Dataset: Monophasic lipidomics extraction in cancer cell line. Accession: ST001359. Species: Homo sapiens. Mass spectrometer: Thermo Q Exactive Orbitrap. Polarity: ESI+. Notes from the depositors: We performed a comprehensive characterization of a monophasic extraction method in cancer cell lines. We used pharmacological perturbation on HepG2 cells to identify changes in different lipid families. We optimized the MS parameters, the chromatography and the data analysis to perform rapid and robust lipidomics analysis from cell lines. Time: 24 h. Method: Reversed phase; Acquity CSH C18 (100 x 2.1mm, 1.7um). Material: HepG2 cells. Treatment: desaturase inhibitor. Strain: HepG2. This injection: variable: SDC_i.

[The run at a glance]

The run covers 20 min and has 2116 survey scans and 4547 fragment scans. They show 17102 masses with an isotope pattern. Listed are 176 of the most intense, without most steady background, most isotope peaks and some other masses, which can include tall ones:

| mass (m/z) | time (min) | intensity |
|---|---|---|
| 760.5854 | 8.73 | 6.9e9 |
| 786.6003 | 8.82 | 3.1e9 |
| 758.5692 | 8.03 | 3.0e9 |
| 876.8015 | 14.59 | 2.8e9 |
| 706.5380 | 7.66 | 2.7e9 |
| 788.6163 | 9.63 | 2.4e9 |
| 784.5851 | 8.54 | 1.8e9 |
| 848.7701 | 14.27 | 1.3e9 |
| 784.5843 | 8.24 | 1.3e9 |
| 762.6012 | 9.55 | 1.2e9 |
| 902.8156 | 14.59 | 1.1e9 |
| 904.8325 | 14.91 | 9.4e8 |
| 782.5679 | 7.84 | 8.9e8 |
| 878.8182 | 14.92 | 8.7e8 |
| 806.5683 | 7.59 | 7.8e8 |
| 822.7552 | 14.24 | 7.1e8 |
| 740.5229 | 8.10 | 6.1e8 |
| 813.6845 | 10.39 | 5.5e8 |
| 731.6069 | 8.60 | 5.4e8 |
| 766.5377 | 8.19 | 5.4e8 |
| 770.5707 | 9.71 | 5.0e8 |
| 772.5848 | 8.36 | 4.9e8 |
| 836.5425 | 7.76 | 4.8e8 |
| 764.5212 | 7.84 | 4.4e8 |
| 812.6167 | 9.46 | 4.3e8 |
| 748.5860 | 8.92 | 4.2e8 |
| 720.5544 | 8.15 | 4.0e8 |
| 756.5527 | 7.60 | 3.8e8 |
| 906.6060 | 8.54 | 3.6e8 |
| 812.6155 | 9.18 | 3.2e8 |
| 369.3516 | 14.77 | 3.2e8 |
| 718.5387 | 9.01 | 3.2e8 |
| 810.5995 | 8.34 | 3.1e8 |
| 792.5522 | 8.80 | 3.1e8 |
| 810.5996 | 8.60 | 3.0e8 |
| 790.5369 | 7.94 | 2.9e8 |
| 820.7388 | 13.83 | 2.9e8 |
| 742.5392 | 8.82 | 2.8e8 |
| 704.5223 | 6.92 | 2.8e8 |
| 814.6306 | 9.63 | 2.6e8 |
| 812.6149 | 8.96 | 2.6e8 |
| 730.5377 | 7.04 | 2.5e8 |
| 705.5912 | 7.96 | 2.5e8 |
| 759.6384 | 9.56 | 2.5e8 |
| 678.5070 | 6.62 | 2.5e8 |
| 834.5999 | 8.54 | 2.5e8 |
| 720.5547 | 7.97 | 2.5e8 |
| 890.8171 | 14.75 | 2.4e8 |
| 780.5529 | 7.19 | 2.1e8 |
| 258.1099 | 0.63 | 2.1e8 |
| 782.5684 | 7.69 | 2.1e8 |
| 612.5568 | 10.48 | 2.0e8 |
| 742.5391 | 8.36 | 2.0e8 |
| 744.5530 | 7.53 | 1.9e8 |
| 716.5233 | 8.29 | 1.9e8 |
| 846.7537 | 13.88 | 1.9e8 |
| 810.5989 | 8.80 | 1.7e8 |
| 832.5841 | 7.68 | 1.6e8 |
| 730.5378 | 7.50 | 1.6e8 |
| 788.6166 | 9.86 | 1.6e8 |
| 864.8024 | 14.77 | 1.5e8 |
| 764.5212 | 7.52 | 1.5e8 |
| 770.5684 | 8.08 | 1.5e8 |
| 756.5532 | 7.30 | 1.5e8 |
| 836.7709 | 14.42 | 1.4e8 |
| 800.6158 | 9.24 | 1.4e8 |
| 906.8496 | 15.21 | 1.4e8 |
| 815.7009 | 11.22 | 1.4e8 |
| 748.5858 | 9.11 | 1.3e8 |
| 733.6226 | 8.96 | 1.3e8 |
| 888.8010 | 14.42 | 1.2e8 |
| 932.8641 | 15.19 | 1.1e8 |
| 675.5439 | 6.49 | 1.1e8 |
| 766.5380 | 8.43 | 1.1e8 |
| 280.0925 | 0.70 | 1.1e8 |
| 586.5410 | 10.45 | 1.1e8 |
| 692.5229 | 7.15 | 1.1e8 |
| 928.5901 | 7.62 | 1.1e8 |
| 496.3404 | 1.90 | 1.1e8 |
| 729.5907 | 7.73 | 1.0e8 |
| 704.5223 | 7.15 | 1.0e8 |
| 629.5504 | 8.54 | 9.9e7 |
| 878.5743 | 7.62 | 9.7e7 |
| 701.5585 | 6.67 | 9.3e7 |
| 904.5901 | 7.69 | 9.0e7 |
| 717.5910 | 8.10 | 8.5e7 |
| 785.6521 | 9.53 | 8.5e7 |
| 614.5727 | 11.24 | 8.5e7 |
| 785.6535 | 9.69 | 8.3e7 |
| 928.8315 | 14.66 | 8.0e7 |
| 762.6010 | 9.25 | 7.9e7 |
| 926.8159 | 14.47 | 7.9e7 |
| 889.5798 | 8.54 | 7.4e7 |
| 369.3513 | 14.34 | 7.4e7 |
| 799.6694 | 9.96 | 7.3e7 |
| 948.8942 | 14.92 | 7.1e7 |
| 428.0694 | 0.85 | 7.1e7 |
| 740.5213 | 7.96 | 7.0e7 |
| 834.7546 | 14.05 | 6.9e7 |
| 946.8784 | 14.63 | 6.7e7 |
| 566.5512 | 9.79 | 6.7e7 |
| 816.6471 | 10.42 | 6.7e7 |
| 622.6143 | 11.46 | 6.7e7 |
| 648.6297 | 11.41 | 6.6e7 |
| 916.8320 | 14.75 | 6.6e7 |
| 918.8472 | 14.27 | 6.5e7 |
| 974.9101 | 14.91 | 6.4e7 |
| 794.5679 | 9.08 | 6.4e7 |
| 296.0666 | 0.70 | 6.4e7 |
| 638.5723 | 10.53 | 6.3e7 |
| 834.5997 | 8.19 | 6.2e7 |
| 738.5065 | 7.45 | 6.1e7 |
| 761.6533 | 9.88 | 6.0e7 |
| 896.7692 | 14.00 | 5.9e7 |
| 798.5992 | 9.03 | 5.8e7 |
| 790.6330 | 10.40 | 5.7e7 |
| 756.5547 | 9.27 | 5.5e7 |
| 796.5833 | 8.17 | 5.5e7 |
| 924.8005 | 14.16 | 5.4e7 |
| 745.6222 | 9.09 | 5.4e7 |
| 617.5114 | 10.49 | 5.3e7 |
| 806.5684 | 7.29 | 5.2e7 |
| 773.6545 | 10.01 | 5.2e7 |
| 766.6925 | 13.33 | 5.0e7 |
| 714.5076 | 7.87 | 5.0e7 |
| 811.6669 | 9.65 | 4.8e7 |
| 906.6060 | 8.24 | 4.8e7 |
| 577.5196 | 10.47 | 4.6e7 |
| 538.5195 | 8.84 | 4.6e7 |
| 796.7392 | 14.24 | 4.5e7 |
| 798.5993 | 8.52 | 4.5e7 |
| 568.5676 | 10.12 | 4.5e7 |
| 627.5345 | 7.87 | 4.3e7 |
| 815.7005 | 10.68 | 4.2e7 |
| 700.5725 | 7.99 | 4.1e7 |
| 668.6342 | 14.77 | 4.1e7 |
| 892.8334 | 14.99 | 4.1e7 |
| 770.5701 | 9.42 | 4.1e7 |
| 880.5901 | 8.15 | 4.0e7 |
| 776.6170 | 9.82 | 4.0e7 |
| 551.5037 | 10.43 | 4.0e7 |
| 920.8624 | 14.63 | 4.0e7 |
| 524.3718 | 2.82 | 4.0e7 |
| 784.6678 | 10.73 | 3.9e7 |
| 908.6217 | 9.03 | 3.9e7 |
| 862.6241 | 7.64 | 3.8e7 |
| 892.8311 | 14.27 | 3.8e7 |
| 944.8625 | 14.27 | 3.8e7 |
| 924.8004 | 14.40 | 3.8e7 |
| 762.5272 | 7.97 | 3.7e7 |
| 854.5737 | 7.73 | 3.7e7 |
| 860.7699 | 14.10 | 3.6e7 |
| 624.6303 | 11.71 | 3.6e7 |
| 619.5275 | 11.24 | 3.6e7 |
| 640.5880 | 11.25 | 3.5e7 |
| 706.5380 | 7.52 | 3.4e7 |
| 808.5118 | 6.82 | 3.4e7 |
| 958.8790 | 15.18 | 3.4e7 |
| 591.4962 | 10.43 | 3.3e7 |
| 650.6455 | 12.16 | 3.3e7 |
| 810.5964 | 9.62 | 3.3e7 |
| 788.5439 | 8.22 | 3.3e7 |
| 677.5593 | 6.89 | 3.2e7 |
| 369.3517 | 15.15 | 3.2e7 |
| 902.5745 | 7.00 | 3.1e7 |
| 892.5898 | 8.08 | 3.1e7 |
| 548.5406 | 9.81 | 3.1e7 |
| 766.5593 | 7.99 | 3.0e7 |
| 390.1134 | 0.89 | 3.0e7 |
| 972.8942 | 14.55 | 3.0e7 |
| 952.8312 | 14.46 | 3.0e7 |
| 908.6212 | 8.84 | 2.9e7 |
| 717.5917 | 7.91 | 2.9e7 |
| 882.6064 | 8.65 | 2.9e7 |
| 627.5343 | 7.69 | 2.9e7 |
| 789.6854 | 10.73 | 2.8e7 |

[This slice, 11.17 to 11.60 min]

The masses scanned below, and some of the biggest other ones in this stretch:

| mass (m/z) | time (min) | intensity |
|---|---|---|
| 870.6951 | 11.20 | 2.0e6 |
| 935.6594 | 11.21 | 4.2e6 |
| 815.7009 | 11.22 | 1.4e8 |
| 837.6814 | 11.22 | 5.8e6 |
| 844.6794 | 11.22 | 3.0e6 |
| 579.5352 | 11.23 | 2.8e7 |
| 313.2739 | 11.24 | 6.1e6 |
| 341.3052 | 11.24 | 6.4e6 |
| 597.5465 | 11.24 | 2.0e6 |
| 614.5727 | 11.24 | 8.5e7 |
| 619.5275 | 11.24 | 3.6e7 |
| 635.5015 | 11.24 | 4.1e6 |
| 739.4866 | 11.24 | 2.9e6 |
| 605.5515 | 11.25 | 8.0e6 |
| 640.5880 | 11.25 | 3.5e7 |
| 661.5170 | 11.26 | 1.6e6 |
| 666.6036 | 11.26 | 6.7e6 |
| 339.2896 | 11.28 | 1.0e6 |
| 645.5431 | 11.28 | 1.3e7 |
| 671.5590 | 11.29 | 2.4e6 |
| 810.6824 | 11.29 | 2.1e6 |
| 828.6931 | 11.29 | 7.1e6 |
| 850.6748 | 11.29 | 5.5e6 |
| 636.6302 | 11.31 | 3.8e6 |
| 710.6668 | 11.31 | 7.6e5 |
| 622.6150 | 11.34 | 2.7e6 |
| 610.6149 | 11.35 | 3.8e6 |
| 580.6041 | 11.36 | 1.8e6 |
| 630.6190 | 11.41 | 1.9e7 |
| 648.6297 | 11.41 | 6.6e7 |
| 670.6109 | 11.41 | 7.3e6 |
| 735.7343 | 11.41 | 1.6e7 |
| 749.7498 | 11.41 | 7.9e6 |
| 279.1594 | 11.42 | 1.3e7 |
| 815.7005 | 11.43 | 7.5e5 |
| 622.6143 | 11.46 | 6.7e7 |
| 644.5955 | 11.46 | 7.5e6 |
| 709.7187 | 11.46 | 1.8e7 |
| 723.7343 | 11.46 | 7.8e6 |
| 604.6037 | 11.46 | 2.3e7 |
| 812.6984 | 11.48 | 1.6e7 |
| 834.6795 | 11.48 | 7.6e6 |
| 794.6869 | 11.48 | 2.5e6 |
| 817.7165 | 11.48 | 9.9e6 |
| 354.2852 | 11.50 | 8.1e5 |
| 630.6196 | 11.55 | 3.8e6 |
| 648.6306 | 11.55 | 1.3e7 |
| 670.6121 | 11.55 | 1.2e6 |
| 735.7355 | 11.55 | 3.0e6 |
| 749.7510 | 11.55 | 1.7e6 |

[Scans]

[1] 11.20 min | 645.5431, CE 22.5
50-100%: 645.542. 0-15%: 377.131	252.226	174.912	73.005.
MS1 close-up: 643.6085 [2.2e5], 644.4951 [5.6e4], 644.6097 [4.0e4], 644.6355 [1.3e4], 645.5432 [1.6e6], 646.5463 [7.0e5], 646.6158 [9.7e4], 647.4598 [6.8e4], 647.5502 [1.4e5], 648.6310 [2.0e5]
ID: Composition C39H74NaO5+; not identified further. Another ion of the same compound would help confirm this.

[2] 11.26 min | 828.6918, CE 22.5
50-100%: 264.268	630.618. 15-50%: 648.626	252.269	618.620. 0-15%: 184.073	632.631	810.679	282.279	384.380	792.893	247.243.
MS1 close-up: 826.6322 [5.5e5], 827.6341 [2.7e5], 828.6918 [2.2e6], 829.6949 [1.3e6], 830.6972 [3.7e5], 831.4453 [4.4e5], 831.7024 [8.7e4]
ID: Tentative composition C48H94NO9+. Estimated probability 0.68. Class: Sphingolipids.
Peak assignments: 252.269 C17H34N+; 264.268 C18H34N+; 282.279 C18H36NO+; 618.620 C41H80NO2+; 630.618 C42H80NO2+; 632.631 C42H82NO2+; 648.626 C42H82NO3+; 810.679 C48H92NO8+

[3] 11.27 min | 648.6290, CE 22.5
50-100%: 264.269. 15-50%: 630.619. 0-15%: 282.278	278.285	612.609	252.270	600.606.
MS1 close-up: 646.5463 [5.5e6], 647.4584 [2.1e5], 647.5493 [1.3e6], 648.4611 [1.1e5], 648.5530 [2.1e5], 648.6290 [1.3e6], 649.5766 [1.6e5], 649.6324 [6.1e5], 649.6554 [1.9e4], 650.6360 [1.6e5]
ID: [M+H]+ of Cer 18:1;O2/24:1, C42H81NO3 (rule-based lipid annotation). Double-bond positions are not determined.
Peak assignments: 252.270 C17H34N+; 264.269 C18H34N+; 278.285 C19H36N+; 282.278 C18H36NO+; 612.609 C42H78NO+; 630.619 C42H80NO2+

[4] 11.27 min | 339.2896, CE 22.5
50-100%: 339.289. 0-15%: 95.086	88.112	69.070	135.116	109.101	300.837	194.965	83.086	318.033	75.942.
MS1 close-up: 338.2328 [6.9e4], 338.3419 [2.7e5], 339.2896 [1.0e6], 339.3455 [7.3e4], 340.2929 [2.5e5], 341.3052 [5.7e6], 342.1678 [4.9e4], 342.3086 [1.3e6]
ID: Composition C21H39O3+; not identified further. May be an in-source fragment. Estimated probability 0.98.
Peak assignments: 69.070 C5H9+; 83.086 C6H11+; 95.086 C7H11+; 109.101 C8H13+; 135.116 C10H15+; 339.289 C21H39O3+ precursor

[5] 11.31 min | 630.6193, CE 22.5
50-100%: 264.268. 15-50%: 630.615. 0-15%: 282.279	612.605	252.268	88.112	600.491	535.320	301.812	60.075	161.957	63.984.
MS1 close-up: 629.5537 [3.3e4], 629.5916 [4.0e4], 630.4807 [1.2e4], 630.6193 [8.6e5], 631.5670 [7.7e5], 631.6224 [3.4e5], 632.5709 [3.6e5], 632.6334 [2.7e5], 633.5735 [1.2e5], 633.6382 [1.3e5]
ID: Elutes with scan 3, and together they fit one molecule, C42H81NO3, as [M+H]+ there and [M+H-H2O]+ here. So this ion is probably C42H80NO2+.
Peak assignments: 88.112 C5H14N+; 252.268 C17H34N+; 264.268 C18H34N+; 282.279 C18H36NO+; 612.605 C42H78NO+; 630.615 C42H80NO2+ precursor

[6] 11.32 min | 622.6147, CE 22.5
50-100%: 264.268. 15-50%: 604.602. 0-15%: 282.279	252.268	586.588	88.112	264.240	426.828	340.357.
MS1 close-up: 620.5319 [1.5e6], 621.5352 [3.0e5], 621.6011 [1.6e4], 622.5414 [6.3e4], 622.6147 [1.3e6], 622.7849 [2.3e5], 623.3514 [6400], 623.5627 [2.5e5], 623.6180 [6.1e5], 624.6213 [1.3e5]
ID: The fragments point to ceramide: Cer 18:1;O2/22:0, C40H79NO3, [M+H]+. Double-bond positions are not determined.
Peak assignments: 252.268 C17H34N+; 264.268 C18H34N+; 282.279 C18H36NO+; 604.602 C40H78NO2+

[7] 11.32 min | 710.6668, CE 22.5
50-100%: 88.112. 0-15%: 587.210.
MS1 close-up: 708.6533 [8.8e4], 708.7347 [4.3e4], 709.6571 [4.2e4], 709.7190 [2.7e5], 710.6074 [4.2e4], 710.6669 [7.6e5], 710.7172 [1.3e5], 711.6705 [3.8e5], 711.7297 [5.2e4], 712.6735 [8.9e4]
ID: Tentative composition C44H88NO5+. Estimated probability 0.72.
Peak assignments: 88.112 C5H14N+

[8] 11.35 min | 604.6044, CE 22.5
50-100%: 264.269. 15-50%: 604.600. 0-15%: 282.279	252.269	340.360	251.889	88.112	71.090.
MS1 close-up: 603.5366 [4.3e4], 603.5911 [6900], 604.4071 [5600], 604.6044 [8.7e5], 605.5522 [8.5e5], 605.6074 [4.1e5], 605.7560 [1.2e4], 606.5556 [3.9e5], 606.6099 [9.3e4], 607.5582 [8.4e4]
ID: Composition C40H78NO2+; not identified further. Estimated probability 1.00.
Peak assignments: 252.269 C17H34N+; 264.269 C18H34N+; 282.279 C18H36NO+; 604.600 C40H78NO2+ precursor

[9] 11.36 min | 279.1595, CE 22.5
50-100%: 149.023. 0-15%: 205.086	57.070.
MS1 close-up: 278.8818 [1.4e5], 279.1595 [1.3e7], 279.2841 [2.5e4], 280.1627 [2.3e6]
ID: C16H23O4+; most likely C16H22O4 as [M+H]+. No structure assigned. Estimated probability 0.72. Class: Benzene and substituted derivatives.
Peak assignments: 149.023 C8H5O3+
Structure candidates for C16H22O4 [M+H]+, most likely first: 0.44 Dibutyl phthalate, CCCCOC(=O)c1ccccc1C(=O)OCCCC; 0.07 Diisobutyl phthalate, CC(C)COC(=O)c1ccccc1C(=O)OCC(C)C; 0.06 Butyl isobutyl phthalate, CCCCOC(=O)c1ccccc1C(=O)OCC(C)C; 0.04 Octyl hydrogen phthalate, CCCCCCCCOC(=O)c1ccccc1C(=O)O; 0.39 something else

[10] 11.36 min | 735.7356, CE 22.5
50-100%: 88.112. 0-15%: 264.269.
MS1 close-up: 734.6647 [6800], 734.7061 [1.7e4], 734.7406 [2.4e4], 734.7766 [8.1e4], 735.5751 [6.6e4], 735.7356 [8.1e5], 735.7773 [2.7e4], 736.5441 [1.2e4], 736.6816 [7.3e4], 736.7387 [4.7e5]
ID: By mass alone: 88.112 C5H14N+. Formula candidates: C47H95N2O3+ 0.22.

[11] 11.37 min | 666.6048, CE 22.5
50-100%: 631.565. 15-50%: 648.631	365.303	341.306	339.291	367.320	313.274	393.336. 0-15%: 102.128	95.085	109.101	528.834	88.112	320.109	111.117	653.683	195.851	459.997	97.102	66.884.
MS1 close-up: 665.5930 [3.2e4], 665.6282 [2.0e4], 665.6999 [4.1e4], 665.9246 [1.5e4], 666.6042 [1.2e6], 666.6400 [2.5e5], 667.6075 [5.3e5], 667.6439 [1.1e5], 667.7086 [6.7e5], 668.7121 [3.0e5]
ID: DG 38:2, C41H76O5, [M+NH4]+; diacylglycerol by its class-specific fragments.
Peak assignments: 88.112 C5H14N+; 95.085 C7H11+; 102.128 C6H16N+; 109.101 C8H13+; 111.117 C8H15+; 313.274 C19H37O3+; 339.291 C21H39O3+; 341.306 C21H41O3+; 365.303 C23H41O3+; 367.320 C23H43O3+; 393.336 C25H45O3+; 631.565 C41H75O4+

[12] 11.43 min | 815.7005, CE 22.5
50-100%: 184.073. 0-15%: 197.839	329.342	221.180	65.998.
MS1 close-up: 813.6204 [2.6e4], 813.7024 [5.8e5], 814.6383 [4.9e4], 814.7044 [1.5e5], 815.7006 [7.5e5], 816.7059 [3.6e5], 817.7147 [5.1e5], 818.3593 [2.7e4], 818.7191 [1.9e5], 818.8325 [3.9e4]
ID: Lipid: SM 42:1;O2 (C47H95N2O6P, [M+H]+).
Peak assignments: 184.073 C5H15NO4P+

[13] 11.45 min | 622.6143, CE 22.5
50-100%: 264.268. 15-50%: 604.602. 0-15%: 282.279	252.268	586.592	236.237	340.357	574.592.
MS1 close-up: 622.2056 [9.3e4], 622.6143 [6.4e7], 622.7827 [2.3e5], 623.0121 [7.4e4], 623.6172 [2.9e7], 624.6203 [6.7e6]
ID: Fragments are those of a ceramide. Mass fits Cer 18:1;O2/22:0, C40H79NO3, as [M+H]+.
Peak assignments: 252.268 C17H34N+; 264.268 C18H34N+; 282.279 C18H36NO+; 586.592 C40H76NO+; 604.602 C40H78NO2+

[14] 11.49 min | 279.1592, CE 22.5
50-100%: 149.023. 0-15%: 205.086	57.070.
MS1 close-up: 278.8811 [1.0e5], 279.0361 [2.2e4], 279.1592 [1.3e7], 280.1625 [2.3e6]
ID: C16H23O4+; most likely C16H22O4 as [M+H]+. No structure assigned. Estimated probability 0.73. Class: Benzene and substituted derivatives.
Peak assignments: 149.023 C8H5O3+
Structure candidates for C16H22O4 [M+H]+, most likely first: 0.44 Dibutyl phthalate, CCCCOC(=O)c1ccccc1C(=O)OCCCC; 0.07 Diisobutyl phthalate, CC(C)COC(=O)c1ccccc1C(=O)OCC(C)C; 0.06 Butyl isobutyl phthalate, CCCCOC(=O)c1ccccc1C(=O)OCC(C)C; 0.05 Octyl hydrogen phthalate, CCCCCCCCOC(=O)c1ccccc1C(=O)O; 0.38 something else

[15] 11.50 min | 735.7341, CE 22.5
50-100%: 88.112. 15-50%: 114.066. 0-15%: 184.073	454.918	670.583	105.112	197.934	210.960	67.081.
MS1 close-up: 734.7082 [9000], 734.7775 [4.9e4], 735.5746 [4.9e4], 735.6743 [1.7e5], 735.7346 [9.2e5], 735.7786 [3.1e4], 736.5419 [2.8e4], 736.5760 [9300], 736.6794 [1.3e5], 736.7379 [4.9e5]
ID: By mass alone: 88.112 C5H14N+. Formula candidates: C47H95N2O3+ 0.23.

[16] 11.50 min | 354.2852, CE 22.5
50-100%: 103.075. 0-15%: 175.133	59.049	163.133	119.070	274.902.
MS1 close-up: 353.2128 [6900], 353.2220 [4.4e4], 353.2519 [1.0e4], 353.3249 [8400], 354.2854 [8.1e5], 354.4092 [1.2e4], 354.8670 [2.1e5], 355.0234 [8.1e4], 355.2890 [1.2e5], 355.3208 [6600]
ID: C17H40NO6+; most likely C17H36O6 as [M+NH4]+. No structure assigned. Estimated probability 0.93. Class: Organooxygen compounds.
Peak assignments: 59.049 C3H7O+; 103.075 C5H11O2+; 119.070 C5H11O3+; 163.133 C8H19O3+; 175.133 C9H19O3+
Structure candidates for C17H36O6 [M+NH4]+, most likely first: 0.24 CCCCOCCOCCOCOCCOCCOCCCC; 0.76 something else

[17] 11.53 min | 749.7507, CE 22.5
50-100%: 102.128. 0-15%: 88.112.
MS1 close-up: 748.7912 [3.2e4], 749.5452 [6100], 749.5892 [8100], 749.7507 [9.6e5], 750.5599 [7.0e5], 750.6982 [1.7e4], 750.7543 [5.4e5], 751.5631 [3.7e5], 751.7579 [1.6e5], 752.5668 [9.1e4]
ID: Formula candidates: C48H97N2O3+ 0.56. If right, neutral C48H96N2O3, [M+H]+. Assuming C48H97N2O3+: assigned product ions: 102.128 C6H16N+, 88.112 C5H14N+.

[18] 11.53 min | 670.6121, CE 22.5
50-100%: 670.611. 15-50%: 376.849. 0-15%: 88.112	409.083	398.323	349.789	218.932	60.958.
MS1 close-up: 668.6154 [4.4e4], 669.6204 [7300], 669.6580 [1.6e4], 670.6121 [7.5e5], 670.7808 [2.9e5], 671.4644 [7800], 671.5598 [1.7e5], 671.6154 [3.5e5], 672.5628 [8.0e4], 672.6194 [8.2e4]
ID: Composition C42H81NNaO3+; not identified further. Another ion of the same compound would help confirm this.

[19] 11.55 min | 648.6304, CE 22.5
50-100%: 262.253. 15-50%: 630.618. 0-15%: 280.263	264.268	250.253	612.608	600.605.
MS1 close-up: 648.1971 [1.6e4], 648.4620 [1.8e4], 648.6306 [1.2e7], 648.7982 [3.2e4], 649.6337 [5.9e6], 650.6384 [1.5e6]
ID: C42H82NO3+; most likely C42H81NO3 as [M+H]+. No structure assigned. Estimated probability 1.00. Class: Fatty Acyls.
Peak assignments: 250.253 C17H32N+; 262.253 C18H32N+; 264.268 C18H34N+; 280.263 C18H34NO+; 612.608 C42H78NO+; 630.618 C42H80NO2+

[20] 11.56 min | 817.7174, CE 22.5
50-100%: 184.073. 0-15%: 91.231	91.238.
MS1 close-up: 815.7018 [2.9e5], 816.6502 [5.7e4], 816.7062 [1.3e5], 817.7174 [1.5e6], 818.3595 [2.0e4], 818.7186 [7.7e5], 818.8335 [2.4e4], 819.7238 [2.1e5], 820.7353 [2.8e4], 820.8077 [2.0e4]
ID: C47H98N2O6P+; most likely C47H97N2O6P as [M+H]+. No structure assigned. Estimated probability 0.89. Class: Sphingolipids.
Peak assignments: 184.073 C5H15NO4P+

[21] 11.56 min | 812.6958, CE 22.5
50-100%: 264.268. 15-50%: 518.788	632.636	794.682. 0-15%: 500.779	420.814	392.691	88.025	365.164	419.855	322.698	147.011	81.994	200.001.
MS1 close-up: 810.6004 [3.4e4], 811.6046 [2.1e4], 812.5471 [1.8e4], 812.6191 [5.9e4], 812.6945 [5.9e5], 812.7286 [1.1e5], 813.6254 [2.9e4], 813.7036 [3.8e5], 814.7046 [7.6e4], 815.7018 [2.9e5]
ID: HexCer 18:1;O2/24:0, C48H93NO8, [M+H]+; hexosylceramide by its class-specific fragments.
Peak assignments: 264.268 C18H34N+; 632.636 C42H82NO2+; 794.682 C48H92NO7+

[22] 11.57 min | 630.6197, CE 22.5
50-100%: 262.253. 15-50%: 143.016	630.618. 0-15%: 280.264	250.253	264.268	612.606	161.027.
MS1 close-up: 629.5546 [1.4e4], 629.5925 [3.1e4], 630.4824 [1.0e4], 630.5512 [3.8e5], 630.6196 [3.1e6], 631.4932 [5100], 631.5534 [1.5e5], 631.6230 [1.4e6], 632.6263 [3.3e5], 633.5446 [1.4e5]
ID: Comes out with scan 19, and the two masses fit one molecule, C42H81NO3, as [M+H]+ there and [M+H-H2O]+ here. That would make the ion C42H80NO2+.
Peak assignments: 250.253 C17H32N+; 262.253 C18H32N+; 264.268 C18H34N+; 280.264 C18H34NO+; 612.606 C42H78NO+; 630.618 C42H80NO2+ precursor

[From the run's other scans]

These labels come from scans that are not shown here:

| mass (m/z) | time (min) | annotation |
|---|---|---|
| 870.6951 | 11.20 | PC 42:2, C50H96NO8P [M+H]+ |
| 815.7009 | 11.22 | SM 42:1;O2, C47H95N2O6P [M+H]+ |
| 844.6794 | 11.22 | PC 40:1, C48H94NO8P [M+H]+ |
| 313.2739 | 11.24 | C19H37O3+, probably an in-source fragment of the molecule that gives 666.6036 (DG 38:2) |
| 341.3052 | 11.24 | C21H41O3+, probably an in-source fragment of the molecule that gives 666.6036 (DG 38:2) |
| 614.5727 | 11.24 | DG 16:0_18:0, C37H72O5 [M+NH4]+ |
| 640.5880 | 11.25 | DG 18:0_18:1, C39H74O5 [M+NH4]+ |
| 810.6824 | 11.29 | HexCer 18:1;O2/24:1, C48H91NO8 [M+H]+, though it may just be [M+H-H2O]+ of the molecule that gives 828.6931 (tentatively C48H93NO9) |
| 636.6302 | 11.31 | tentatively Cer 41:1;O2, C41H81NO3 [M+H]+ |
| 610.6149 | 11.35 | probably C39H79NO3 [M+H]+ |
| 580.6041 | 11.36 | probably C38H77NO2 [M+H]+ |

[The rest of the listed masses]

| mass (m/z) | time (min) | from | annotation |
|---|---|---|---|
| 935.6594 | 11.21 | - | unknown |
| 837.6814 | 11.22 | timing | probably [M+Na]+ of the molecule that gives 815.7009 (SM 42:1;O2) |
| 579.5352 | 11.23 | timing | probably [M+H-H2O]+ of the molecule that gives 614.5727 (DG 16:0_18:0) |
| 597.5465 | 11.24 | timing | probably [M+H]+ of the molecule that gives 614.5727 (DG 16:0_18:0) |
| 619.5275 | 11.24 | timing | probably [M+Na]+ of the molecule that gives 614.5727 (DG 16:0_18:0) |
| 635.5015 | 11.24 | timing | probably [M+K]+ of the molecule that gives 614.5727 (DG 16:0_18:0) |
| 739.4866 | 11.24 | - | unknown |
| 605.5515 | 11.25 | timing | probably [M+H-H2O]+ of the molecule that gives 640.5880 (DG 18:0_18:1) |
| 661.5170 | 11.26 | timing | probably [M+K]+ of the molecule that gives 640.5880 (DG 18:0_18:1) |
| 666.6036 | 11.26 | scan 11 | DG 38:2, C41H76O5 [M+NH4]+ |
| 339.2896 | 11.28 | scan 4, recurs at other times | C21H39O3+ (perhaps background, or a peak's tail) |
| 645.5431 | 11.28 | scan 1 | probably C39H74NaO5+ |
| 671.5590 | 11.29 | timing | probably [M+Na]+ of the molecule that gives 666.6036 (DG 38:2) |
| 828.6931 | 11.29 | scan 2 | tentatively C48H94NO9+, which with 850.6748 fits [M+H]+ of C48H93NO9 |
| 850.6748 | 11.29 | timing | probably [M+Na]+ of the molecule that gives 828.6931 (tentatively C48H93NO9) |
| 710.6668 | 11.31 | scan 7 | tentatively C44H88NO5+ |
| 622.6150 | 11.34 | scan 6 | Cer 18:1;O2/22:0, C40H79NO3 [M+H]+ |
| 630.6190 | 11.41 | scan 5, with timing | probably [M+H-H2O]+ of the molecule that gives 648.6297 (Cer 18:1;O2/24:1) |
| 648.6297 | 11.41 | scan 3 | Cer 18:1;O2/24:1, C42H81NO3 [M+H]+ |
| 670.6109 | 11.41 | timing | probably [M+Na]+ of the molecule that gives 648.6297 (Cer 18:1;O2/24:1) |
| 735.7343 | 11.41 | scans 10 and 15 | unknown |
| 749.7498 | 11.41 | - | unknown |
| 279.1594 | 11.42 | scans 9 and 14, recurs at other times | probably C16H22O4 [M+H]+ (perhaps background, or a peak's tail) |
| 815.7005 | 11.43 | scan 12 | SM 42:1;O2, C47H95N2O6P [M+H]+ |
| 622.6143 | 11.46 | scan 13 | Cer 18:1;O2/22:0, C40H79NO3 [M+H]+ |
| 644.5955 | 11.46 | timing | probably [M+Na]+ of the molecule that gives 622.6143 (Cer 18:1;O2/22:0) |
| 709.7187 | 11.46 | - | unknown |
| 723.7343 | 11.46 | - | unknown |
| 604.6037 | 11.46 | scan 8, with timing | probably [M+H-H2O]+ of the molecule that gives 622.6143 (Cer 18:1;O2/22:0) |
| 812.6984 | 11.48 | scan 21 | HexCer 18:1;O2/24:0, C48H93NO8 [M+H]+ |
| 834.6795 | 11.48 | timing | probably [M+Na]+ of the molecule that gives 812.6984 (HexCer 18:1;O2/24:0) |
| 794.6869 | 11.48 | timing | probably [M+H-H2O]+ of the molecule that gives 812.6984 (HexCer 18:1;O2/24:0) |
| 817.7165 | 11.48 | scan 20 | probably C47H97N2O6P [M+H]+ |
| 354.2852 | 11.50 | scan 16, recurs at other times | probably C17H36O6 [M+NH4]+ (perhaps background, or a peak's tail) |
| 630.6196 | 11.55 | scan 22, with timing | probably [M+H-H2O]+ of the molecule that gives 648.6306 (C42H81NO3) |
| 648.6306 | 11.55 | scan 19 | probably C42H81NO3 [M+H]+ |
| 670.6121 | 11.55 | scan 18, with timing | probably [M+Na]+ of the molecule that gives 648.6306 (C42H81NO3) |
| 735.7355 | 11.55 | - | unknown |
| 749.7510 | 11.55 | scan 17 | unknown |

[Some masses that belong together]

- At 11.22 min, 2 masses probably come from one molecule, SM 42:1;O2 (C47H95N2O6P): 815.7009 [M+H]+ and 837.6814 [M+Na]+.
- At 11.24 min, 5 masses probably come from one molecule, DG 16:0_18:0 (C37H72O5): 614.5727 [M+NH4]+, 597.5465 [M+H]+, 619.5275 [M+Na]+, 635.5015 [M+K]+ and 579.5352 [M+H-H2O]+.
- At 11.25 min, 3 masses probably come from one molecule, DG 18:0_18:1 (C39H74O5): 640.5880 [M+NH4]+, 661.5170 [M+K]+ and 605.5515 [M+H-H2O]+.
- At 11.26 min, 4 masses probably come from one molecule, DG 38:2 (C41H76O5): 666.6036 [M+NH4]+, 671.5590 [M+Na]+, 313.2739 fragment and 341.3052 fragment.
- At 11.29 min, 2 masses probably come from one molecule, C48H93NO9: 828.6931 [M+H]+ and 850.6748 [M+Na]+.
- At 11.41 min, 3 masses probably come from one molecule, Cer 18:1;O2/24:1 (C42H81NO3): 648.6297 [M+H]+, 670.6109 [M+Na]+ and 630.6190 [M+H-H2O]+.
- At 11.46 min, 3 masses probably come from one molecule, Cer 18:1;O2/22:0 (C40H79NO3): 622.6143 [M+H]+, 644.5955 [M+Na]+ and 604.6037 [M+H-H2O]+.
- At 11.48 min, 3 masses probably come from one molecule, HexCer 18:1;O2/24:0 (C48H93NO8): 812.6984 [M+H]+, 834.6795 [M+Na]+ and 794.6869 [M+H-H2O]+.
- At 11.55 min, 3 masses probably come from one molecule, C42H81NO3: 648.6306 [M+H]+, 670.6121 [M+Na]+ and 630.6196 [M+H-H2O]+.